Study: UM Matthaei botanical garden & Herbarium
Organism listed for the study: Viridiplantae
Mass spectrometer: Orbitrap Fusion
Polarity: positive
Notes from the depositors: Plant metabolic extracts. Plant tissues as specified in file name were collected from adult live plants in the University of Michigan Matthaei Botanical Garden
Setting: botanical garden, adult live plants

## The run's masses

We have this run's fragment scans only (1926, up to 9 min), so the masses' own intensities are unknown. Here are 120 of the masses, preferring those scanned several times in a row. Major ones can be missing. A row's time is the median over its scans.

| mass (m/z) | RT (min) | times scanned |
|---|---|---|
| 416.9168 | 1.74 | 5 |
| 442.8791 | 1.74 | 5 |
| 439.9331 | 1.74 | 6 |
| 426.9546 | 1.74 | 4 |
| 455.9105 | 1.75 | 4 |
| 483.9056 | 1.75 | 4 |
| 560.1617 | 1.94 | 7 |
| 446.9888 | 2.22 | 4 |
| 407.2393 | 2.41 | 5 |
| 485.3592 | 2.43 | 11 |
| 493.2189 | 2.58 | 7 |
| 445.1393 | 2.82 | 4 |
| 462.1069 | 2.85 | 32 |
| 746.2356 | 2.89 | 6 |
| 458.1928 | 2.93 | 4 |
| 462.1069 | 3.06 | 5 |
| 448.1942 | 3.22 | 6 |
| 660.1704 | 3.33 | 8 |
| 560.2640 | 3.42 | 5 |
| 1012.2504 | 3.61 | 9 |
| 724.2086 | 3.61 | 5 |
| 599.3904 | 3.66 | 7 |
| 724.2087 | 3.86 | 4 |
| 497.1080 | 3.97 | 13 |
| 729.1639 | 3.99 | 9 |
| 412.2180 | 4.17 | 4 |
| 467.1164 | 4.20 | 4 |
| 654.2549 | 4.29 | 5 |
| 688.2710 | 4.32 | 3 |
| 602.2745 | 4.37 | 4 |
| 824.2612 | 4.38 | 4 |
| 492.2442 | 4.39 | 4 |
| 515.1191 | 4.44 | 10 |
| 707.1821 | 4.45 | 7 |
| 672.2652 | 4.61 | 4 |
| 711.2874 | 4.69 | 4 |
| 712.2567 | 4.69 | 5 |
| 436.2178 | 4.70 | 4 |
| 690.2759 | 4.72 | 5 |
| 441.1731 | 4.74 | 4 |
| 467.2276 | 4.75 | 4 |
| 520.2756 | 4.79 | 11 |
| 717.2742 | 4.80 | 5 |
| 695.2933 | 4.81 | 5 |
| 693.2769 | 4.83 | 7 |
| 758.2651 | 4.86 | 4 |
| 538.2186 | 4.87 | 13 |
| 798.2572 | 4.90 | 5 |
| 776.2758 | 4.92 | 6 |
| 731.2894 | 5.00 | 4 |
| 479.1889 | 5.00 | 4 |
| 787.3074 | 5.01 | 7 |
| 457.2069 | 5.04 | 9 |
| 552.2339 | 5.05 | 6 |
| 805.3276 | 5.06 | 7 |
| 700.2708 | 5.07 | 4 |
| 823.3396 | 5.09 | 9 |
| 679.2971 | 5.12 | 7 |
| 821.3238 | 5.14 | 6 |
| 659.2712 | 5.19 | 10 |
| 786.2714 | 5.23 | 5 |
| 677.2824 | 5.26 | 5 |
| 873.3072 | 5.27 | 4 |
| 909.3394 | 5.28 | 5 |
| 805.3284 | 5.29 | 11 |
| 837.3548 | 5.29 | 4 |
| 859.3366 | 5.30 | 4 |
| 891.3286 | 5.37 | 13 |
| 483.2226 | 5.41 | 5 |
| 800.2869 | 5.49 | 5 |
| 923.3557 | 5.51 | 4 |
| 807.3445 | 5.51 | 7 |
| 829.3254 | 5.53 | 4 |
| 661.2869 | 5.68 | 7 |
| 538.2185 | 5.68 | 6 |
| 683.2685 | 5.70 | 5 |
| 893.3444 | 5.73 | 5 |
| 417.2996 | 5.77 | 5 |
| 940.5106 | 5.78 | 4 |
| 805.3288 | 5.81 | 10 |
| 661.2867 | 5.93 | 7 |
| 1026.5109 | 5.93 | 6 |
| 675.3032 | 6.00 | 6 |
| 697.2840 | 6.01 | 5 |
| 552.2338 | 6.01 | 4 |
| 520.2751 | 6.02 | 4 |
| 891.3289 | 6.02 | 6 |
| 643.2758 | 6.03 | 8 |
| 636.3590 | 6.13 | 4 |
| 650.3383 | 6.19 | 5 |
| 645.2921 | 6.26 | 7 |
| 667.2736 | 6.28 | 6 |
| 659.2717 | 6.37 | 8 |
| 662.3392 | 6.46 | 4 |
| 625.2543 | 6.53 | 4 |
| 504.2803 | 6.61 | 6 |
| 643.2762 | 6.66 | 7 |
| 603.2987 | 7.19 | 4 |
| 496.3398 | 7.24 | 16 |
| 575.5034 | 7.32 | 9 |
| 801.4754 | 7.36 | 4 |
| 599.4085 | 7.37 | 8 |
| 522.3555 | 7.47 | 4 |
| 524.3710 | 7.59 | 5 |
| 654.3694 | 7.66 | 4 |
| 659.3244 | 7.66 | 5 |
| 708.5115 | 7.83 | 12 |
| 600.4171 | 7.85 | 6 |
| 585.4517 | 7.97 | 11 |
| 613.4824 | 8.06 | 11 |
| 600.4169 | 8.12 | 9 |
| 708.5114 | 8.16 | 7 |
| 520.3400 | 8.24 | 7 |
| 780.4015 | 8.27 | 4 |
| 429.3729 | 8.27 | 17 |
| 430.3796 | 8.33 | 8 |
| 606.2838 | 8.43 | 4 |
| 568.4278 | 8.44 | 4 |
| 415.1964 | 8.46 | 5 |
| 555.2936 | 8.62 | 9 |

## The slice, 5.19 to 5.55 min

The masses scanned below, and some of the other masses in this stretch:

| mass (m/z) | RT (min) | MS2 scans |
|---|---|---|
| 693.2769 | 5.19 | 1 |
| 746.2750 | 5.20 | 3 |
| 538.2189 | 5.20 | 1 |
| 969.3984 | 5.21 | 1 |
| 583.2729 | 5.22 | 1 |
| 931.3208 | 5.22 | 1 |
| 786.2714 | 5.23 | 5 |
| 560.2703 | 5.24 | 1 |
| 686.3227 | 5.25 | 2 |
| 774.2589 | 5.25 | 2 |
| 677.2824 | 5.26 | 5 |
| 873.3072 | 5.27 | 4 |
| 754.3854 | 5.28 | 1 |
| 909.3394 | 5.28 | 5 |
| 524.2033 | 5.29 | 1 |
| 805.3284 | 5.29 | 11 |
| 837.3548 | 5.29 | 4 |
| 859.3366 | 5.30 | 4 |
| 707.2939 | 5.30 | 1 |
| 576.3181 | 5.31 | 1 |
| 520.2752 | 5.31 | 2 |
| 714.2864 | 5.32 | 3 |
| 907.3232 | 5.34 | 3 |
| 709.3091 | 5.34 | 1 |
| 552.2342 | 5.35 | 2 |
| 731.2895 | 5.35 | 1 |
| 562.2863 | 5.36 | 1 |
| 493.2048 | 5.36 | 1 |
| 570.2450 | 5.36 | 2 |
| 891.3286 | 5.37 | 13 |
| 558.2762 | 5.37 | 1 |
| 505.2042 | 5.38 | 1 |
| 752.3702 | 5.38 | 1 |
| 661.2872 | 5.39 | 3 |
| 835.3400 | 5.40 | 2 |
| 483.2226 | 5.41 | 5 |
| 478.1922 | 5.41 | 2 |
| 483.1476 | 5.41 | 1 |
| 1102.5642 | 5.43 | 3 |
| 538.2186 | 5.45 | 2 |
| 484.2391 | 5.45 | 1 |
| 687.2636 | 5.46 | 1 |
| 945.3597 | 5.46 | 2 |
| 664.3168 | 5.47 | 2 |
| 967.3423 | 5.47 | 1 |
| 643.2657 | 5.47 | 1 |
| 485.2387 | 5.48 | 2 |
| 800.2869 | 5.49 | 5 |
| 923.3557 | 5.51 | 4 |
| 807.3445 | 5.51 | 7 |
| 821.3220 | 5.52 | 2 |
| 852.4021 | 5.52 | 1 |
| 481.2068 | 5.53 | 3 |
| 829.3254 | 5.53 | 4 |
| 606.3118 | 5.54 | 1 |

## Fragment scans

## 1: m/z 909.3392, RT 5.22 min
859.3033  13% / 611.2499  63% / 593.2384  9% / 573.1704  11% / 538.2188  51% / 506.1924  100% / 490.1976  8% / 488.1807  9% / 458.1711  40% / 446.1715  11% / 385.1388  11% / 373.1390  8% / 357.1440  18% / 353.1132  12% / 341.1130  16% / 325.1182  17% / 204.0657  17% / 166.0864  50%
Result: Best ion formula, uncertain: C44H53N4O17+. This ion alone may not settle the call.
Annotated peaks: m/z 166.0864 C9H12NO2+ | m/z 204.0657 C11H10NO3+ | m/z 325.1182 C18H17N2O4+ | m/z 341.1130 C18H17N2O5+ | m/z 353.1132 C19H17N2O5+ | m/z 357.1440 C19H21N2O5+ | m/z 373.1390 C19H21N2O6+ | m/z 385.1388 C20H21N2O6+ | m/z 446.1715 C25H24N3O5+ | m/z 458.1711 C26H24N3O5+ | m/z 490.1976 C27H28N3O6+ | m/z 506.1924 C27H28N3O7+ | m/z 538.2188 C28H32N3O8+ | m/z 573.1704 C24H31NO15+• | m/z 593.2384 C33H37O10+ | m/z 859.3033 C43H47N4O15+

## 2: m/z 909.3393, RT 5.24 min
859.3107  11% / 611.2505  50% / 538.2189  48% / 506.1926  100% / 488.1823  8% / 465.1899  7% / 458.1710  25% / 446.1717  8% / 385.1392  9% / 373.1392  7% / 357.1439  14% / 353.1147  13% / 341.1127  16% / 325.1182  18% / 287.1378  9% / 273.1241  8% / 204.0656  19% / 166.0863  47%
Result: Best ion formula, uncertain: C44H53N4O17+. This ion alone may not settle the call.
Annotated peaks: m/z 166.0863 C9H12NO2+ | m/z 204.0656 C11H10NO3+ | m/z 273.1241 C15H17N2O3+ | m/z 325.1182 C18H17N2O4+ | m/z 341.1127 C18H17N2O5+ | m/z 357.1439 C19H21N2O5+ | m/z 373.1392 C19H21N2O6+ | m/z 385.1392 C20H21N2O6+ | m/z 446.1717 C25H24N3O5+ | m/z 458.1710 C26H24N3O5+ | m/z 488.1823 C27H26N3O6+ | m/z 506.1926 C27H28N3O7+ | m/z 538.2189 C28H32N3O8+

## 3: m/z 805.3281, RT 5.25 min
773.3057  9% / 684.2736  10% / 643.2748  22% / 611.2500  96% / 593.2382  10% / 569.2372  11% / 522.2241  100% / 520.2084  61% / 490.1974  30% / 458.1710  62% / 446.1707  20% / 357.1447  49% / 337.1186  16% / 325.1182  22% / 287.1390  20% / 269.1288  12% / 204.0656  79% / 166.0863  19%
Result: Likely Ep-PxB-5, C=CC1=C(C)C(=Cc2[nH]c(C3c4[nH]c(Cc5[nH]c(C=O)c(C)c5CCOC5OC(CO)C(O)C(O)C5O)c(C)c4C(=O)C3C(=O)OC)c(CCC(=O)O)c2C)NC1=O or a close isomer (C41H48N4O13, [M+H]+). Likely class: Tetrapyrroles and derivatives.
Annotated peaks: m/z 166.0863 C9H12NO2+ | m/z 204.0656 C11H10NO3+ | m/z 269.1288 C16H17N2O2+ | m/z 287.1390 C16H19N2O3+ | m/z 325.1182 C18H17N2O4+ | m/z 337.1186 C19H17N2O4+ | m/z 357.1447 C19H21N2O5+ | m/z 446.1707 C25H24N3O5+ | m/z 458.1710 C26H24N3O5+ | m/z 490.1974 C27H28N3O6+ | m/z 520.2084 C28H30N3O7+ | m/z 522.2241 C28H32N3O7+ | m/z 593.2382 C33H37O10+ | m/z 643.2748 C34H43O12+ | m/z 773.3057 C40H45N4O12+ loss of CH4O

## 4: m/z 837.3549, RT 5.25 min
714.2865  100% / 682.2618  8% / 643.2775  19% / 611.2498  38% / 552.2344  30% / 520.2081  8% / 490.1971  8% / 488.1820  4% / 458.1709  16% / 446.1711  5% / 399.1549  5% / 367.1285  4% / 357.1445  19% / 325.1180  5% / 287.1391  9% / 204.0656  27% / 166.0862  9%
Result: C42H53N4O14+; most likely C42H52N4O14 as [M+H]+. No structure assigned. Likely class: Tetrapyrroles and derivatives.
Annotated peaks: m/z 166.0862 C9H12NO2+ | m/z 204.0656 C11H10NO3+ | m/z 287.1391 C16H19N2O3+ | m/z 325.1180 C18H17N2O4+ | m/z 357.1445 C19H21N2O5+ | m/z 367.1285 C20H19N2O5+ | m/z 399.1549 C21H23N2O6+ | m/z 446.1711 C25H24N3O5+ | m/z 458.1709 C26H24N3O5+ | m/z 488.1820 C27H26N3O6+ | m/z 490.1971 C27H28N3O6+ | m/z 520.2081 C28H30N3O7+ | m/z 552.2344 C29H34N3O8+ | m/z 682.2618 C34H40N3O12+ | m/z 714.2865 C35H44N3O13+

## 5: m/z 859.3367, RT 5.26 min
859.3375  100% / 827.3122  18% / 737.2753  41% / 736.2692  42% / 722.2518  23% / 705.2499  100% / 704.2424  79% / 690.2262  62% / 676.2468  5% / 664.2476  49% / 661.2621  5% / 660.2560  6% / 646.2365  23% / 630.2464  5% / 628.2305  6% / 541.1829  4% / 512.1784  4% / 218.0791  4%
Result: Elutes with scan 4, and the two masses fit one molecule, C42H52N4O14, as [M+H]+ there and [M+Na]+ here. So this ion is probably C42H52N4NaO14+.
Annotated peaks: m/z 218.0791 C10H13NNaO3+ | m/z 628.2305 C34H34N3O9+ | m/z 646.2365 C32H37N3NaO10+ | m/z 664.2476 C32H39N3NaO11+ | m/z 690.2262 C33H37N3NaO12+ | m/z 704.2424 C34H39N3NaO12+ | m/z 705.2499 C34H40N3NaO12+• | m/z 736.2692 C35H43N3NaO13+ | m/z 827.3122 C41H48N4NaO13+ loss of CH4O | m/z 859.3375 C42H52N4NaO14+ (precursor)

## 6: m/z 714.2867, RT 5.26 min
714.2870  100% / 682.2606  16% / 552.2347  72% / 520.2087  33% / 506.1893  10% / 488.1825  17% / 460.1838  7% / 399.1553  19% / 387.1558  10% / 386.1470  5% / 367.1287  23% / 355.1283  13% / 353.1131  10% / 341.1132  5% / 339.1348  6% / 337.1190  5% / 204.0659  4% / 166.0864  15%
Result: C35H44N3O13+; most likely C35H43N3O13 as [M+H]+. No structure assigned. A better scan would help confirm this.
Annotated peaks: m/z 166.0864 C9H12NO2+ | m/z 204.0659 C11H10NO3+ | m/z 337.1190 C19H17N2O4+ | m/z 339.1348 C19H19N2O4+ | m/z 341.1132 C18H17N2O5+ | m/z 353.1131 C19H17N2O5+ | m/z 355.1283 C19H19N2O5+ | m/z 367.1287 C20H19N2O5+ | m/z 387.1558 C20H23N2O6+ | m/z 399.1553 C21H23N2O6+ | m/z 460.1838 C23H28N2O8+• | m/z 488.1825 C27H26N3O6+ | m/z 506.1893 C24H30N2O10+• | m/z 520.2087 C28H30N3O7+ | m/z 552.2347 C29H34N3O8+ | m/z 682.2606 C34H40N3O12+ loss of CH4O | m/z 714.2870 C35H44N3O13+ (precursor)

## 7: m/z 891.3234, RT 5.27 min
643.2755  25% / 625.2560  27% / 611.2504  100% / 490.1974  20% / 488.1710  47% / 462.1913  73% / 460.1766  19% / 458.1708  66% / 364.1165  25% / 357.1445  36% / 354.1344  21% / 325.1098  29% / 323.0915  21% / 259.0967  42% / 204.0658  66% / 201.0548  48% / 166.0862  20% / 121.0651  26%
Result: Small ions: 121.0651 C8H9O+.

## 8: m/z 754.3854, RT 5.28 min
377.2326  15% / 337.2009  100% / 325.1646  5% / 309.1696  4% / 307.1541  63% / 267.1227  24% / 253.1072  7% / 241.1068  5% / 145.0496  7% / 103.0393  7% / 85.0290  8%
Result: Formula candidates: C34H60NO17+, score 0.76. Top candidate: [M+NH4]+ of C34H56O17. If C34H60NO17+: peaks explained: 377.2326 C22H33O5+, 337.2009 C19H29O5+, 325.1646 C17H25O6+, 309.1696 C17H25O5+, 307.1541 C17H23O5+, 267.1227 C14H19O5+, 253.1072 C13H17O5+, 241.1068 C12H17O5+, 145.0496 C6H9O4+, 103.0393 C4H7O3+, 85.0290 C4H5O2+.

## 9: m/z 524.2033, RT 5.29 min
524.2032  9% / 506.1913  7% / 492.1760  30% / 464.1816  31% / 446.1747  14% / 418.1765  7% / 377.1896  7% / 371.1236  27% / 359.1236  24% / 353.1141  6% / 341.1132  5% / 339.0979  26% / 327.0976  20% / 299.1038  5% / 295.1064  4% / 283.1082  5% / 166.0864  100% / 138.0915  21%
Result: C27H30N3O8+; most likely C27H29N3O8 as [M+H]+. No structure assigned.
Annotated peaks: m/z 138.0915 C8H12NO+ | m/z 166.0864 C9H12NO2+ | m/z 283.1082 C16H15N2O3+ | m/z 299.1038 C16H15N2O4+ | m/z 327.0976 C17H15N2O5+ | m/z 339.0979 C18H15N2O5+ | m/z 341.1132 C18H17N2O5+ | m/z 353.1141 C19H17N2O5+ | m/z 359.1236 C18H19N2O6+ | m/z 371.1236 C19H19N2O6+ | m/z 418.1765 C24H24N3O4+ | m/z 464.1816 C25H26N3O6+ loss of C2H4O2 | m/z 492.1760 C26H26N3O7+ loss of CH4O | m/z 506.1913 C27H28N3O7+ loss of H2O | m/z 524.2032 C27H30N3O8+ (precursor)

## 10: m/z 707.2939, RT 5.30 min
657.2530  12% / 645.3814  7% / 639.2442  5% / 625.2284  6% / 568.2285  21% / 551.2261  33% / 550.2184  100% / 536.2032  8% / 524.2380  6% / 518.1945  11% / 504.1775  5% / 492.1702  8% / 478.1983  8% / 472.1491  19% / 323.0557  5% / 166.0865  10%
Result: C36H43N4O11+; most likely C36H42N4O11 as [M+H]+. No structure assigned.
Annotated peaks: m/z 166.0865 C9H12NO2+ | m/z 323.0557 C18H11O6+ | m/z 472.1491 C23H24N2O9+• | m/z 478.1983 C26H28N3O6+ | m/z 504.1775 C27H26N3O7+ | m/z 536.2032 C28H30N3O8+ | m/z 550.2184 C29H32N3O8+ | m/z 551.2261 C26H35N2O11+ | m/z 568.2285 C29H34N3O9+ | m/z 625.2284 C34H33N4O8+ | m/z 639.2442 C35H35N4O8+

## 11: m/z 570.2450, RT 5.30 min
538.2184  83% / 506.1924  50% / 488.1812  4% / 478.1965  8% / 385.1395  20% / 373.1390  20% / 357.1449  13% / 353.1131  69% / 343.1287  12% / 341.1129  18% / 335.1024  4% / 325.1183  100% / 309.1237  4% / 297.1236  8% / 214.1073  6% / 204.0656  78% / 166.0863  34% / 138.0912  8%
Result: Composition C29H36N3O9+; not identified further. This ion alone may not settle the call.
Annotated peaks: m/z 138.0912 C8H12NO+ | m/z 166.0863 C9H12NO2+ | m/z 204.0656 C11H10NO3+ | m/z 214.1073 C10H16NO4+ | m/z 297.1236 C17H17N2O3+ | m/z 309.1237 C18H17N2O3+ | m/z 325.1183 C18H17N2O4+ | m/z 335.1024 C19H15N2O4+ | m/z 341.1129 C18H17N2O5+ | m/z 343.1287 C18H19N2O5+ | m/z 353.1131 C19H17N2O5+ | m/z 357.1449 C19H21N2O5+ | m/z 373.1390 C19H21N2O6+ | m/z 385.1395 C20H21N2O6+ | m/z 478.1965 C26H28N3O6+ loss of C3H8O3 | m/z 488.1812 C27H26N3O6+ | m/z 506.1924 C27H28N3O7+ | m/z 538.2184 C28H32N3O8+ loss of CH4O

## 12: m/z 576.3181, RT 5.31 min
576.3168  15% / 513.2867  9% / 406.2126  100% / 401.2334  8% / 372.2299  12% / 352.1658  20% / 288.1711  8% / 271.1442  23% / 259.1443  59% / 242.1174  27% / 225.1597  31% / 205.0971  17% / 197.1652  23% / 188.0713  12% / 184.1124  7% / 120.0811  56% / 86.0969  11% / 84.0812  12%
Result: C32H42N5O5+; most likely C32H41N5O5 as [M+H]+. No structure assigned.
Annotated peaks: m/z 84.0812 C5H10N+ | m/z 86.0969 C5H12N+ | m/z 120.0811 C8H10N+ | m/z 184.1124 C13H14N+ | m/z 188.0713 C11H10NO2+ | m/z 197.1652 C11H21N2O+ | m/z 205.0971 C11H13N2O2+ | m/z 225.1597 C12H21N2O2+ | m/z 242.1174 C15H16NO2+ | m/z 259.1443 C15H19N2O2+ | m/z 271.1442 C16H19N2O2+ | m/z 288.1711 C16H22N3O2+ | m/z 352.1658 C20H22N3O3+ | m/z 372.2299 C23H32O4+• | m/z 406.2126 C24H28N3O3+ | m/z 513.2867 C31H37N4O3+ loss of CH5NO2 | m/z 576.3168 C32H42N5O5+ (precursor)

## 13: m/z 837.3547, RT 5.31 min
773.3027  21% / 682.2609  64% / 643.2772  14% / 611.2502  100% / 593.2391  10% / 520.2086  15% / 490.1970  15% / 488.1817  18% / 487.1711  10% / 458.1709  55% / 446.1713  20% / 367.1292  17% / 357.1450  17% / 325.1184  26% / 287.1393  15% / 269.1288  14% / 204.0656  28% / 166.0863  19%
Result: Best ion formula, uncertain: C42H53N4O14+.
Annotated peaks: m/z 166.0863 C9H12NO2+ | m/z 204.0656 C11H10NO3+ | m/z 269.1288 C16H17N2O2+ | m/z 287.1393 C16H19N2O3+ | m/z 325.1184 C18H17N2O4+ | m/z 357.1450 C19H21N2O5+ | m/z 367.1292 C20H19N2O5+ | m/z 446.1713 C25H24N3O5+ | m/z 458.1709 C26H24N3O5+ | m/z 487.1711 C24H27N2O9+ | m/z 488.1817 C27H26N3O6+ | m/z 490.1970 C27H28N3O6+ | m/z 520.2086 C28H30N3O7+ | m/z 593.2391 C33H37O10+ | m/z 682.2609 C34H40N3O12+ | m/z 773.3027 C40H45N4O12+

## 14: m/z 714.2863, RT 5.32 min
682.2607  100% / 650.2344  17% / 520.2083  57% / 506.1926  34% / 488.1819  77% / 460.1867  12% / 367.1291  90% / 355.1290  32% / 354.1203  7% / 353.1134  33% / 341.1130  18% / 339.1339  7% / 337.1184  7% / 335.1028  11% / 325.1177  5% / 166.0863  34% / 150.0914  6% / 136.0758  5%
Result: C35H44N3O13+; most likely C35H43N3O13 as [M+H]+. No structure assigned.
Annotated peaks: m/z 136.0758 C8H10NO+ | m/z 150.0914 C9H12NO+ | m/z 166.0863 C9H12NO2+ | m/z 325.1177 C18H17N2O4+ | m/z 335.1028 C19H15N2O4+ | m/z 337.1184 C19H17N2O4+ | m/z 339.1339 C19H19N2O4+ | m/z 341.1130 C18H17N2O5+ | m/z 353.1134 C19H17N2O5+ | m/z 355.1290 C19H19N2O5+ | m/z 367.1291 C20H19N2O5+ | m/z 460.1867 C26H26N3O5+ | m/z 488.1819 C27H26N3O6+ | m/z 506.1926 C27H28N3O7+ | m/z 520.2083 C28H30N3O7+ | m/z 650.2344 C33H36N3O11+ | m/z 682.2607 C34H40N3O12+ loss of CH4O

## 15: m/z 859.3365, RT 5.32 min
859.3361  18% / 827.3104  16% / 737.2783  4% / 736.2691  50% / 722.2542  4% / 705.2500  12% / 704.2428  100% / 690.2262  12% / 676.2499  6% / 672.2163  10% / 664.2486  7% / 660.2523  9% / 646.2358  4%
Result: Comes out with scan 4, and together they fit one molecule, C42H52N4O14, as [M+H]+ there and [M+Na]+ here. That would make the ion C42H52N4NaO14+.
Annotated peaks: m/z 660.2523 C33H39N3NaO10+ | m/z 664.2486 C32H39N3NaO11+ | m/z 672.2163 C33H35N3NaO11+ | m/z 690.2262 C33H37N3NaO12+ | m/z 704.2428 C34H39N3NaO12+ | m/z 705.2500 C34H40N3NaO12+• | m/z 722.2542 C34H41N3NaO13+ | m/z 736.2691 C35H43N3NaO13+ | m/z 827.3104 C41H48N4NaO13+ loss of CH4O | m/z 859.3361 C42H52N4NaO14+ (precursor)

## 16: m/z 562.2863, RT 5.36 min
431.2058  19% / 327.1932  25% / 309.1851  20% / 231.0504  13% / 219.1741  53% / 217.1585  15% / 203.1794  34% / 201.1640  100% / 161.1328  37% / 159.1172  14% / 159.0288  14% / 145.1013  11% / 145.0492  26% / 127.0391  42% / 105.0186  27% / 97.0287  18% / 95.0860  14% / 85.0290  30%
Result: C26H44NO12+; most likely C26H40O12 as [M+NH4]+. No structure assigned.
Annotated peaks: m/z 85.0290 C4H5O2+ | m/z 95.0860 C7H11+ | m/z 97.0287 C5H5O2+ | m/z 105.0186 C3H5O4+ | m/z 127.0391 C6H7O3+ | m/z 145.0492 C6H9O4+ | m/z 145.1013 C11H13+ | m/z 159.0288 C6H7O5+ | m/z 159.1172 C12H15+ | m/z 161.1328 C12H17+ | m/z 201.1640 C15H21+ | m/z 203.1794 C15H23+ | m/z 217.1585 C15H21O+ | m/z 219.1741 C15H23O+ | m/z 231.0504 C9H11O7+ | m/z 309.1851 C21H25O2+ | m/z 431.2058 C24H31O7+

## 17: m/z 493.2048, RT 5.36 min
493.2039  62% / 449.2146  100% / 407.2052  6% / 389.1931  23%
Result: C23H34NaO10+; most likely C23H34O10 as [M+Na]+. No structure assigned.
Annotated peaks: m/z 389.1931 C20H30NaO6+ | m/z 407.2052 C20H32NaO7+ loss of C3H2O3 | m/z 449.2146 C22H34NaO8+ loss of CO2 | m/z 493.2039 C23H34NaO10+ (precursor)

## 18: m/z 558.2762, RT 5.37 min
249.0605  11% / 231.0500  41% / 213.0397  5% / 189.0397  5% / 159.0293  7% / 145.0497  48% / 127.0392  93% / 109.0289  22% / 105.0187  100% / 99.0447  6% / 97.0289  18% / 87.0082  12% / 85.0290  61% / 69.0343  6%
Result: C23H44NO14+; most likely C23H40O14 as [M+NH4]+. No structure assigned.
Annotated peaks: m/z 69.0343 C4H5O+ | m/z 85.0290 C4H5O2+ | m/z 87.0082 C3H3O3+ | m/z 97.0289 C5H5O2+ | m/z 99.0447 C5H7O2+ | m/z 105.0187 C3H5O4+ | m/z 109.0289 C6H5O2+ | m/z 127.0392 C6H7O3+ | m/z 145.0497 C6H9O4+ | m/z 159.0293 C6H7O5+ | m/z 189.0397 C7H9O6+ | m/z 213.0397 C9H9O6+ | m/z 231.0500 C9H11O7+ | m/z 249.0605 C9H13O8+

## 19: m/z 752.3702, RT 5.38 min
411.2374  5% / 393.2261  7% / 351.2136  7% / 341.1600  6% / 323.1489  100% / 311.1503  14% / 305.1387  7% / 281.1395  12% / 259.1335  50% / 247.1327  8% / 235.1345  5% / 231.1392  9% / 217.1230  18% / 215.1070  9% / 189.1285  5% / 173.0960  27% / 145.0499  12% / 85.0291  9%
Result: Small ions: 173.0960 C12H13O+, 145.0499 C6H9O4+.

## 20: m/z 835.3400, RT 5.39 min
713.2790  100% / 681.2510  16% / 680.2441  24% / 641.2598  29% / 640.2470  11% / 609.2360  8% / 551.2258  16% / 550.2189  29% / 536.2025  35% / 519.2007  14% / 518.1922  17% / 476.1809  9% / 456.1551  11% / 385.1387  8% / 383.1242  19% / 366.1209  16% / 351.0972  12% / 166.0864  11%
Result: Best ion formula, uncertain: C42H51N4O14+.
Annotated peaks: m/z 166.0864 C9H12NO2+ | m/z 351.0972 C19H15N2O5+ | m/z 366.1209 C20H18N2O5+• | m/z 383.1242 C20H19N2O6+ | m/z 456.1551 C26H22N3O5+ | m/z 476.1809 C26H26N3O6+ | m/z 518.1922 C28H28N3O7+ | m/z 536.2025 C28H30N3O8+ | m/z 550.2189 C29H32N3O8+ | m/z 551.2258 C26H35N2O11+ | m/z 609.2360 C34H33N4O7+ | m/z 680.2441 C34H38N3O12+ | m/z 713.2790 C35H43N3O13+•

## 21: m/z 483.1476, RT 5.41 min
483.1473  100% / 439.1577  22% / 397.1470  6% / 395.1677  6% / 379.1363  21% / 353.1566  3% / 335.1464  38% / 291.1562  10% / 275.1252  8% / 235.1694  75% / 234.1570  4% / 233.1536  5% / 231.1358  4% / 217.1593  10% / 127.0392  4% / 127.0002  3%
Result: Best ion formula, uncertain: C20H28NaO12+.
Annotated peaks: m/z 127.0002 C3H4NaO4+ | m/z 127.0392 C6H7O3+ | m/z 217.1593 C15H21O+ | m/z 231.1358 C13H20NaO2+ | m/z 233.1536 C15H21O2+ | m/z 235.1694 C15H23O2+ | m/z 275.1252 C14H20NaO4+ | m/z 291.1562 C15H24NaO4+ | m/z 335.1464 C16H24NaO6+ | m/z 353.1566 C16H26NaO7+ | m/z 379.1363 C17H24NaO8+ | m/z 395.1677 C18H28NaO8+ loss of C2O4 | m/z 397.1470 C17H26NaO9+ loss of C3H2O3 | m/z 439.1577 C19H28NaO10+ loss of CO2 | m/z 483.1473 C20H28NaO12+ (precursor)

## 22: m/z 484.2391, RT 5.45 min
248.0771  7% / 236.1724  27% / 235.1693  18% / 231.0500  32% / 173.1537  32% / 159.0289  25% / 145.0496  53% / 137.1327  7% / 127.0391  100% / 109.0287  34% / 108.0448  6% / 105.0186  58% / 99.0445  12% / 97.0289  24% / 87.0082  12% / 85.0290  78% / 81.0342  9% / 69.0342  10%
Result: C20H38NO12+; most likely C20H34O12 as [M+NH4]+. No structure assigned.
Annotated peaks: m/z 69.0342 C4H5O+ | m/z 81.0342 C5H5O+ | m/z 85.0290 C4H5O2+ | m/z 87.0082 C3H3O3+ | m/z 97.0289 C5H5O2+ | m/z 99.0445 C5H7O2+ | m/z 105.0186 C3H5O4+ | m/z 109.0287 C6H5O2+ | m/z 127.0391 C6H7O3+ | m/z 137.1327 C10H17+ | m/z 145.0496 C6H9O4+ | m/z 159.0289 C6H7O5+ | m/z 173.1537 C10H21O2+ | m/z 231.0500 C9H11O7+ | m/z 235.1693 C15H23O2+ | m/z 248.0771 C9H14NO7+

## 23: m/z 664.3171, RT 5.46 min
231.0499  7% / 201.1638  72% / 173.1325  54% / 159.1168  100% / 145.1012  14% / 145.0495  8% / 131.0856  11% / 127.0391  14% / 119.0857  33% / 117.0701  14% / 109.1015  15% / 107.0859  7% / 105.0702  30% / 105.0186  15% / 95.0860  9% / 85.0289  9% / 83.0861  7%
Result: C30H50NO15+; most likely C30H46O15 as [M+NH4]+. No structure assigned.
Annotated peaks: m/z 83.0861 C6H11+ | m/z 85.0289 C4H5O2+ | m/z 95.0860 C7H11+ | m/z 105.0186 C3H5O4+ | m/z 105.0702 C8H9+ | m/z 107.0859 C8H11+ | m/z 109.1015 C8H13+ | m/z 117.0701 C9H9+ | m/z 119.0857 C9H11+ | m/z 127.0391 C6H7O3+ | m/z 131.0856 C10H11+ | m/z 145.0495 C6H9O4+ | m/z 145.1012 C11H13+ | m/z 159.1168 C12H15+ | m/z 173.1325 C13H17+ | m/z 201.1638 C15H21+ | m/z 231.0499 C9H11O7+

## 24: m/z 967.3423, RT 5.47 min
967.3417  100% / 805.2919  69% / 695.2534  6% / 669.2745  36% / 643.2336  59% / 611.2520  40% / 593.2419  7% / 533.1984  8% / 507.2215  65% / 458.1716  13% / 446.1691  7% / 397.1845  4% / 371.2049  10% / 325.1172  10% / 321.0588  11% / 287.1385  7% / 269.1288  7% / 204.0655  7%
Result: Neutral losses: C6H10O5 to 805.2919.

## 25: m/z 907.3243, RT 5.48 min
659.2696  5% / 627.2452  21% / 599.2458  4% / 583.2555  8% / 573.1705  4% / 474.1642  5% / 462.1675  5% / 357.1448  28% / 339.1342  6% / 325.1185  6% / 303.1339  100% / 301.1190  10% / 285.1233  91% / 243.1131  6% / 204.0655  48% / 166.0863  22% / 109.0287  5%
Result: C44H51N4O17+; most likely C44H50N4O17 as [M+H]+. No structure assigned. Likely class: Tetrapyrroles and derivatives.
Annotated peaks: m/z 109.0287 C6H5O2+ | m/z 166.0863 C9H12NO2+ | m/z 204.0655 C11H10NO3+ | m/z 243.1131 C14H15N2O2+ | m/z 285.1233 C16H17N2O3+ | m/z 301.1190 C16H17N2O4+ | m/z 303.1339 C16H19N2O4+ | m/z 325.1185 C18H17N2O4+ | m/z 339.1342 C19H19N2O4+ | m/z 357.1448 C19H21N2O5+ | m/z 462.1675 C25H24N3O6+ | m/z 599.2458 C27H39N2O13+

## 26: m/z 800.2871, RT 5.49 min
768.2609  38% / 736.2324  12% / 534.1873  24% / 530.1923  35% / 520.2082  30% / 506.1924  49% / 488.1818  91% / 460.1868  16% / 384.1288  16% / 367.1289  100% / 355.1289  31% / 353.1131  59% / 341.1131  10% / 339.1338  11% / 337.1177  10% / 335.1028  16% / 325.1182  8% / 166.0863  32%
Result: Neutral losses: CH4O to 768.2609.

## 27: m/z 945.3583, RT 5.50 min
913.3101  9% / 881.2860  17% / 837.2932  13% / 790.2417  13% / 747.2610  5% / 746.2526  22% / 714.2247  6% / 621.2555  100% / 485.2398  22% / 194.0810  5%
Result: Best ion formula, uncertain: C42H66KO19S+. This ion alone may not settle the call.
Annotated peaks: m/z 485.2398 C24H37O10+ | m/z 621.2555 C31H41O13+ | m/z 837.2932 C38H54KO18+

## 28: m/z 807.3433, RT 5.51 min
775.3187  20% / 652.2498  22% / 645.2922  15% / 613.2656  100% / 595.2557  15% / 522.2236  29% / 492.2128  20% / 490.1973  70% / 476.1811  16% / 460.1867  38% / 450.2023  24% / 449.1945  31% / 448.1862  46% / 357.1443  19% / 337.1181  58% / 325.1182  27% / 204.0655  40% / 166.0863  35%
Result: C41H51N4O13+; most likely C41H50N4O13 as [M+H]+. No structure assigned.
Annotated peaks: m/z 166.0863 C9H12NO2+ | m/z 204.0655 C11H10NO3+ | m/z 325.1182 C18H17N2O4+ | m/z 337.1181 C19H17N2O4+ | m/z 357.1443 C19H21N2O5+ | m/z 448.1862 C25H26N3O5+ | m/z 449.1945 C25H27N3O5+• | m/z 450.2023 C25H28N3O5+ | m/z 460.1867 C26H26N3O5+ | m/z 476.1811 C26H26N3O6+ | m/z 490.1973 C27H28N3O6+ | m/z 492.2128 C27H30N3O6+ | m/z 522.2236 C28H32N3O7+ | m/z 652.2498 C33H38N3O11+ | m/z 775.3187 C40H47N4O12+ loss of CH4O
Structure candidates for C41H50N4O13 [M+H]+, most likely first: C=CC1=C(C)C(Cc2[nH]c(C3c4[nH]c(Cc5[nH]c(C=O)c(C)c5CCOC5OC(CO)C(O)C(O)C5O)c(C)c4C(=O)C3C(=O)OC)c(CCC(=O)O)c2C)NC1=O: 0.48 | none of these: 0.52

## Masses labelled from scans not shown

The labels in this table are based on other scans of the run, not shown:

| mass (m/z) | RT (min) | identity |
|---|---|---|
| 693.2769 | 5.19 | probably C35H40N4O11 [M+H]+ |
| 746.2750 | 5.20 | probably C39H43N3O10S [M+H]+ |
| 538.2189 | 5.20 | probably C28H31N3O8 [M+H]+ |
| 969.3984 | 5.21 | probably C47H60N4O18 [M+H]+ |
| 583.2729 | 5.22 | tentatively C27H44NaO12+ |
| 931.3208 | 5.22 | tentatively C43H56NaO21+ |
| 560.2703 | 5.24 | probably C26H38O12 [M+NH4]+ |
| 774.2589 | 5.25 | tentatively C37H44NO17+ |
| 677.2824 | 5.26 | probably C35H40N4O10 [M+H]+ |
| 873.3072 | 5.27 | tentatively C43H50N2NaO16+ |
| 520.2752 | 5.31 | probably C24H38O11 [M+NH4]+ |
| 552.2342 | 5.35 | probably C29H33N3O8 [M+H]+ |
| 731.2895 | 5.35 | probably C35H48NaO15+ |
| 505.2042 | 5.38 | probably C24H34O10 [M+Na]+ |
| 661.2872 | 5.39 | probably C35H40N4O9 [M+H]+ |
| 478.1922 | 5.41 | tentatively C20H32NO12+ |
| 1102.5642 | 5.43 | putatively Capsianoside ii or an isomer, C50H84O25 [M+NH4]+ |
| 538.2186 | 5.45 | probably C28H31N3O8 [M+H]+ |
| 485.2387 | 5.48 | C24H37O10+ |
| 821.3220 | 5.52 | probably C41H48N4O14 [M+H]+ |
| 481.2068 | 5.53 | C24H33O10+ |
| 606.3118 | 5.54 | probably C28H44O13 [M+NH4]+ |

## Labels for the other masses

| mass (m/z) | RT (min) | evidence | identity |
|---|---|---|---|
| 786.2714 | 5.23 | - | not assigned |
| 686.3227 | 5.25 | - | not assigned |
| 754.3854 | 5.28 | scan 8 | not assigned |
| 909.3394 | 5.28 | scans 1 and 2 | tentatively C44H53N4O17+ |
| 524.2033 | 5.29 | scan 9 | probably C27H29N3O8 [M+H]+ |
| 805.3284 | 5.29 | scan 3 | likely Ep-PxB-5 or an isomer, C41H48N4O13 [M+H]+ |
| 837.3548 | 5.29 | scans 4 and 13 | probably C42H52N4O14 [M+H]+ |
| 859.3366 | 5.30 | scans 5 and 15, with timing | probably [M+Na]+ of the molecule that gives 837.3548 (C42H52N4O14) |
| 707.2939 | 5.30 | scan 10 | probably C36H42N4O11 [M+H]+ |
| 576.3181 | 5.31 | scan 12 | probably C32H41N5O5 [M+H]+ |
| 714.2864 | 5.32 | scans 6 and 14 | probably C35H43N3O13 [M+H]+ |
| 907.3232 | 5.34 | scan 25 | probably C44H50N4O17 [M+H]+ |
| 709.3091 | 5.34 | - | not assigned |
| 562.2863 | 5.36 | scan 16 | probably C26H40O12 [M+NH4]+ |
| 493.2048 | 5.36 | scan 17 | probably C23H34O10 [M+Na]+ |
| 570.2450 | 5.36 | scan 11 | probably C29H36N3O9+ |
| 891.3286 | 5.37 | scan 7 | not assigned |
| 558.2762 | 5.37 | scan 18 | probably C23H40O14 [M+NH4]+ |
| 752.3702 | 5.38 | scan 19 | not assigned |
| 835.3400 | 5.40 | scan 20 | tentatively C42H51N4O14+ |
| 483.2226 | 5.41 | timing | probably [M+H]+ of the molecule that gives 505.2042 (C24H34O10) |
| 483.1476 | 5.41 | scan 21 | tentatively C20H28NaO12+ |
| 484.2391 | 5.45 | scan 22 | probably C20H34O12 [M+NH4]+ |
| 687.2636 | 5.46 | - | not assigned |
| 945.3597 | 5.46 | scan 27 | tentatively C42H66KO19S+ |
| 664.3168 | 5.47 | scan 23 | probably C30H46O15 [M+NH4]+ |
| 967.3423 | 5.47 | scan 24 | not assigned |
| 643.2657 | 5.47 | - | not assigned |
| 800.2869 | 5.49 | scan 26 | not assigned |
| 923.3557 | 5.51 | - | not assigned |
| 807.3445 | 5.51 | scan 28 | probably C41H50N4O13 [M+H]+ |
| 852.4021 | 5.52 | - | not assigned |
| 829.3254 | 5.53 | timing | probably [M+Na]+ of the molecule that gives 807.3445 (C41H50N4O13) |

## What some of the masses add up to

- At 5.29 min, 2 masses probably come from one molecule, C42H52N4O14: 837.3548 [M+H]+ and 859.3366 [M+Na]+.
- At 5.38 min, 2 masses probably come from one molecule, C24H34O10: 505.2042 [M+Na]+ and 483.2226 [M+H]+.
- At 5.51 min, 2 masses probably come from one molecule, C41H50N4O13: 807.3445 [M+H]+ and 829.3254 [M+Na]+.